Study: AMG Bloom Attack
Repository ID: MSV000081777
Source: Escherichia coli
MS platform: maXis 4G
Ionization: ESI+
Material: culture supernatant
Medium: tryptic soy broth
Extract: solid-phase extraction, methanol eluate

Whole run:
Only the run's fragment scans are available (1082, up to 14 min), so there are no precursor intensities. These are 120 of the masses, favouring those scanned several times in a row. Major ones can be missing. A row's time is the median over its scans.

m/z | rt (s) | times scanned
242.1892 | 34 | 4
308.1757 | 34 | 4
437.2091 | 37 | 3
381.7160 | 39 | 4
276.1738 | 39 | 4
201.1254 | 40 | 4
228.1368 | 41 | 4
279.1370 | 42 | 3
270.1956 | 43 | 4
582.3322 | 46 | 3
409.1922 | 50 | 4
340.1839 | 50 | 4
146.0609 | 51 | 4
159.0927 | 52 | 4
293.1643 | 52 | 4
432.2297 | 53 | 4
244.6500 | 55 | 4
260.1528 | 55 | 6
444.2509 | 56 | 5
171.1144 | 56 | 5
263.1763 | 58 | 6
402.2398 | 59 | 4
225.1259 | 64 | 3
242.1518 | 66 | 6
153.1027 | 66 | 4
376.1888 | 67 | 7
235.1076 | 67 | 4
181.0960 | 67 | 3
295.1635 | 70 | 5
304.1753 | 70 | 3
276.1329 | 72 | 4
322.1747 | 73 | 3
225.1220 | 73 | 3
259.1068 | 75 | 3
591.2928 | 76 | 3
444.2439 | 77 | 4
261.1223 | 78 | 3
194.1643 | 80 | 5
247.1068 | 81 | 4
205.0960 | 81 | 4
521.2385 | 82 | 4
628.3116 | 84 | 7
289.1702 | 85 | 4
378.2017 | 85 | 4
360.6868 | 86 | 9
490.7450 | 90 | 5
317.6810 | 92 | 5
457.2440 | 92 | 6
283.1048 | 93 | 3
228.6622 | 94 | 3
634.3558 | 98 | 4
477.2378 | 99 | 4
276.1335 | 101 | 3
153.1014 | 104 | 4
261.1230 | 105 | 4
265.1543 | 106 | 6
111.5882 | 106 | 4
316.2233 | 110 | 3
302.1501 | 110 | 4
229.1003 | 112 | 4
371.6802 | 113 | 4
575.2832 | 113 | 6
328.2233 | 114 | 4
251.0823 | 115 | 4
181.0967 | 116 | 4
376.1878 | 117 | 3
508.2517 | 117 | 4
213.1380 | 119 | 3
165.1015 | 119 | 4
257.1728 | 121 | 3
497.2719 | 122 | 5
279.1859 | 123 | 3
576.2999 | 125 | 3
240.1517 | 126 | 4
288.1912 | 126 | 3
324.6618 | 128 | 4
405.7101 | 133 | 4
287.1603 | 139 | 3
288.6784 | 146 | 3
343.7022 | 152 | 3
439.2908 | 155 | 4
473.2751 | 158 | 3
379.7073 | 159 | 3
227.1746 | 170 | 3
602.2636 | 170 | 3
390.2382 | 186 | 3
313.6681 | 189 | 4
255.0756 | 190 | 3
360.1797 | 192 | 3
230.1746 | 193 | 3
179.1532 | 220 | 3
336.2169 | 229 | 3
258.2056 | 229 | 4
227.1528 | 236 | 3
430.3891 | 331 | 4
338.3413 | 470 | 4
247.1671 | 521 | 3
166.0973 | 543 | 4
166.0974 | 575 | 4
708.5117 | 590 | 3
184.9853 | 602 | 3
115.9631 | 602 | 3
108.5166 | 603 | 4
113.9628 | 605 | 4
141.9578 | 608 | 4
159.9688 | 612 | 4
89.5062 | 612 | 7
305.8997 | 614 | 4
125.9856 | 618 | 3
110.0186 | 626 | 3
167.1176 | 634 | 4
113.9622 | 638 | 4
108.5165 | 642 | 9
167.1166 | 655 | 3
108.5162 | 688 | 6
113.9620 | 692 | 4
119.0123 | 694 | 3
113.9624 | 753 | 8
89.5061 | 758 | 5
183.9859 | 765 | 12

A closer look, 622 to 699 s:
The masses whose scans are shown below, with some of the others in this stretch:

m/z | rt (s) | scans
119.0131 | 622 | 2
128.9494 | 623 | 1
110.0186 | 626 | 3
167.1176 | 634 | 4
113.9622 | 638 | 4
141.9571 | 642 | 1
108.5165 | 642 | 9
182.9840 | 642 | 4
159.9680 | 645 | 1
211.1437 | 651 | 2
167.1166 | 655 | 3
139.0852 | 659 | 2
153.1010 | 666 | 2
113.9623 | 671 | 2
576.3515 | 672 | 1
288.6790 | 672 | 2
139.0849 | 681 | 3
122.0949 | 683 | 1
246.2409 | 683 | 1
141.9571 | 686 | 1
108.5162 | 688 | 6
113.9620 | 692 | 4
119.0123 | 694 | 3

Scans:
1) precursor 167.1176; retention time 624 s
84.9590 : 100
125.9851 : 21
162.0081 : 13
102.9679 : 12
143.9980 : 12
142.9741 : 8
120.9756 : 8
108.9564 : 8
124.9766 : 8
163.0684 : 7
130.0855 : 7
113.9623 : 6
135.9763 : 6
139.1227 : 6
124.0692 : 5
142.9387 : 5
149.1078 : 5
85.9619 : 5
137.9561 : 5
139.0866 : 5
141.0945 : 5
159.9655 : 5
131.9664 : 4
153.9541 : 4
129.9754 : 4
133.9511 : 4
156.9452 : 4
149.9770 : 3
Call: Tentative composition C9H15N2O+. A better scan would help confirm this. Much of the strong signal is not assigned to this ion.

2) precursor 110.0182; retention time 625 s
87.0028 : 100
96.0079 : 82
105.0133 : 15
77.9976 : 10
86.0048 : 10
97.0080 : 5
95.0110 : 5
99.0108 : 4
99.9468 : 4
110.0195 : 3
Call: Likely inorganic or metal-containing ion. Estimated probability 0.81.

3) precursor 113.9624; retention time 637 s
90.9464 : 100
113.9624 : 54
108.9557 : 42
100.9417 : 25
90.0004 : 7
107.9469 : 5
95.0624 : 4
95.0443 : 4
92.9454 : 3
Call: Likely iron adduct ion: FeC2H4NO+. A better scan would help confirm this. Estimated probability 0.92.

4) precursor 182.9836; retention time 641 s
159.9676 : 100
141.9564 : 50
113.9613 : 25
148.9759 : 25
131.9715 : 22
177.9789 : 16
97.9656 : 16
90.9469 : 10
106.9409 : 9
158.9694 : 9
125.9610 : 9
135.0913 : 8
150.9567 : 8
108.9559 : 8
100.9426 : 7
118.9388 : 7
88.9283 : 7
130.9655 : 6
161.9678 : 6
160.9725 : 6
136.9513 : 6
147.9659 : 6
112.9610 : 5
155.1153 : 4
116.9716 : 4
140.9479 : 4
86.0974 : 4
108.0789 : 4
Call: Likely inorganic or metal-containing ion. Estimated probability 0.80.

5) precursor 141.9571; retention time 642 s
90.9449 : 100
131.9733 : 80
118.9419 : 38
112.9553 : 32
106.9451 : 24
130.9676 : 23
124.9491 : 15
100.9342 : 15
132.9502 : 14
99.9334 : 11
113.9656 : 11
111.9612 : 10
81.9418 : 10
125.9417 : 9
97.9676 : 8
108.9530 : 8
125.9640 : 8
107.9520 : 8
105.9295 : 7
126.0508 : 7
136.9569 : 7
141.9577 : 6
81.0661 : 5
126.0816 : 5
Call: Likely inorganic or metal-containing ion. A better scan would help confirm this. Estimated probability 0.78.

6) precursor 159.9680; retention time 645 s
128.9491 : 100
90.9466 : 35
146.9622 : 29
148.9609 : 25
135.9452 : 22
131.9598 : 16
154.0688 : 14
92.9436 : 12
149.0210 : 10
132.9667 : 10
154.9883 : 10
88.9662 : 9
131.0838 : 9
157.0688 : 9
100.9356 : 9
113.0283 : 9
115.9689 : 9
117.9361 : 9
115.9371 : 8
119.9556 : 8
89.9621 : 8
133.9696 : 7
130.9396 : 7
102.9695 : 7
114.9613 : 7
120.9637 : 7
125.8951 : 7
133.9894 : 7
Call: Likely inorganic or metal-containing ion. A better scan would help confirm this. Estimated probability 0.78.

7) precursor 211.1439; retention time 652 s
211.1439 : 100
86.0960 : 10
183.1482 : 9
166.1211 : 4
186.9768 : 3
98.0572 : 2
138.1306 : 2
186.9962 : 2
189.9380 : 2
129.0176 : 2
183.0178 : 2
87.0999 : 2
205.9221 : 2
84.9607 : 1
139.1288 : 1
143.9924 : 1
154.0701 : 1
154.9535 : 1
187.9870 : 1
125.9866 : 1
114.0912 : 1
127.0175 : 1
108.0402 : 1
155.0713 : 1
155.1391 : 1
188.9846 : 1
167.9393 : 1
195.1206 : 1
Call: Ion formula C11H19N2O2+; adduct and structure open.

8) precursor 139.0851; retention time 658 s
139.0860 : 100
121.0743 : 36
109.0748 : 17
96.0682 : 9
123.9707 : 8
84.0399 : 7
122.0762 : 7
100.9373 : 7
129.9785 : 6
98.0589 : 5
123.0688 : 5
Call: Ion C7H11N2O+, likely [M+H]+ of C7H10N2O; structure open. A better scan would help confirm this. Estimated probability 0.79.
Possible structures for C7H10N2O [M+H]+ (probability): 3-(2-methyl-1H-imidazol-5-yl)prop-2-en-1-ol, Cc1ncc(C=CCO)[nH]1: 7% | 3-(5-methyl-1H-imidazol-4-yl)prop-2-en-1-ol, Cc1[nH]cnc1C=CCO: 6% | other: 87%
Peak formulas, by exact mass: 98.0589 = C5H8NO+ (loss of C2H3N) | 109.0748 = C6H9N2+ (loss of CH2O) | 121.0743 = C7H9N2+ (loss of H2O) | 139.0860 = precursor

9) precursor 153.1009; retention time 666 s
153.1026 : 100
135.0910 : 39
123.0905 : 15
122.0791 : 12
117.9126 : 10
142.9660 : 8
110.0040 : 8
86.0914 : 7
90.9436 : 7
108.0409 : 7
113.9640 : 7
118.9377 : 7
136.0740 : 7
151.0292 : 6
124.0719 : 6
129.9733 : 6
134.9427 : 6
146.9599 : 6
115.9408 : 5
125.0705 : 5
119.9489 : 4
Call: Ion formula C8H13N2O+; adduct and structure open. A better scan would help confirm this.

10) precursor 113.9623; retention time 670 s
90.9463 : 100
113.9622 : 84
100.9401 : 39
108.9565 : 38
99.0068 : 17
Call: Likely iron adduct ion: FeC2H4NO+. A better scan would help confirm this. Estimated probability 0.94.

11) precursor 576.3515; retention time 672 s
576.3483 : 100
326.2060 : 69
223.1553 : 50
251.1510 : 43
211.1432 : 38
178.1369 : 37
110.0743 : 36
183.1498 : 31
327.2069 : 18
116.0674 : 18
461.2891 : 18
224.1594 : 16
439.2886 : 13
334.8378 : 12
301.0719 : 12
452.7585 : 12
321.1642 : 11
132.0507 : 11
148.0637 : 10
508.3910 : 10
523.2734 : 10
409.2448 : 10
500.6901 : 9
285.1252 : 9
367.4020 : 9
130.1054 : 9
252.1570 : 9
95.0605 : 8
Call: Tentative composition C28H46N7O6+. A better scan would help confirm this. Estimated probability 0.78.
Possible structures for C28H45N7O6 [M+H]+ (probability): CC(C)CC(NC(=O)C1CCCN1C(=O)C(CC(C)C)NC(=O)C(N)Cc1cnc[nH]1)C(=O)N1CCCC1C(=O)O: 12% | CC(C)CC(N)C(=O)NC(Cc1cnc[nH]1)C(=O)N1CCCC1C(=O)NC(CC(C)C)C(=O)N1CCCC1C(=O)O (in silico): 8% | CCC(C)C(NC(=O)C1CCCN1C(=O)C(NC(=O)C(N)Cc1cnc[nH]1)C(C)CC)C(=O)N1CCCC1C(=O)O (in silico): 3% | other: 77%
Peak formulas, by exact mass: 95.0605 = C5H7N2+ | 211.1432 = C11H19N2O2+ | 285.1252 = C21H17O+ | 576.3483 = precursor

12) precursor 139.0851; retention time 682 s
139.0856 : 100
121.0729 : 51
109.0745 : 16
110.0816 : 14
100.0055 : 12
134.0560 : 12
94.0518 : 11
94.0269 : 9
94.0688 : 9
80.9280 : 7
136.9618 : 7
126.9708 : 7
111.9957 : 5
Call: Ion formula C7H11N2O+; adduct and structure open. A better scan would help confirm this.

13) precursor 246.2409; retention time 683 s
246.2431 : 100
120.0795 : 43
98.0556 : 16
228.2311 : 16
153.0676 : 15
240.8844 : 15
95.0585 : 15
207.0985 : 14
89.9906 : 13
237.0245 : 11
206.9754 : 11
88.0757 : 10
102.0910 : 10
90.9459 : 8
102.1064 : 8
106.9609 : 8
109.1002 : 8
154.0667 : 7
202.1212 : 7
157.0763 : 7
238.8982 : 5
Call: Ion formula C14H32NO2+; adduct and structure open. A better scan would help confirm this.

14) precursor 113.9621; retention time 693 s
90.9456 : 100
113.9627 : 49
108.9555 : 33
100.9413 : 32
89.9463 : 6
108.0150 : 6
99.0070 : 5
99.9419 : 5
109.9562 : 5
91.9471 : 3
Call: Likely inorganic or metal-containing ion. A better scan would help confirm this. Estimated probability 0.67.

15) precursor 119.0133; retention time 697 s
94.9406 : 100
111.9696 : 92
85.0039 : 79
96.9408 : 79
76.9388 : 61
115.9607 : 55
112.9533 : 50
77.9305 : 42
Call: Likely inorganic or metal-containing ion. A better scan would help confirm this. Estimated probability 0.69.

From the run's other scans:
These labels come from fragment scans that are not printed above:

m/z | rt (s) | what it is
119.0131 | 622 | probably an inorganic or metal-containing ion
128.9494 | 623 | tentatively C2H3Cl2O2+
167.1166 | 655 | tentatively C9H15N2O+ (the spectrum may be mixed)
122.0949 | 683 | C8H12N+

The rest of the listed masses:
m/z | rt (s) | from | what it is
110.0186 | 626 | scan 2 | probably an inorganic or metal-containing ion
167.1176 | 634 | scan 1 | tentatively C9H15N2O+ (the spectrum may be mixed)
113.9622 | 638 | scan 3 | probably an iron adduct ion
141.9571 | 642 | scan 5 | probably an inorganic or metal-containing ion
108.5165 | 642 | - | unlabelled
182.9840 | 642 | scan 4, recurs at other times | probably an inorganic or metal-containing ion (perhaps background, or a peak's tail)
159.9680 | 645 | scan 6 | probably an inorganic or metal-containing ion
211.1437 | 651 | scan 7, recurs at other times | probably C11H19N2O2+ (perhaps background, or a peak's tail)
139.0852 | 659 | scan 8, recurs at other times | probably C7H10N2O [M+H]+ (perhaps background, or a peak's tail)
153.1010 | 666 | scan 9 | probably C8H13N2O+
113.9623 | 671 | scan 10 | probably an iron adduct ion
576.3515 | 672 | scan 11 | tentatively C28H46N7O6+
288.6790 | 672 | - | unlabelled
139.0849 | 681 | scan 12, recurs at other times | probably C7H11N2O+ (perhaps background, or a peak's tail)
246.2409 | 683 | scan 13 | probably C14H32NO2+
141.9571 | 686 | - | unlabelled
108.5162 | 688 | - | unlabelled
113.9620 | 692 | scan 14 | probably an inorganic or metal-containing ion
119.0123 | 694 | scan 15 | probably an inorganic or metal-containing ion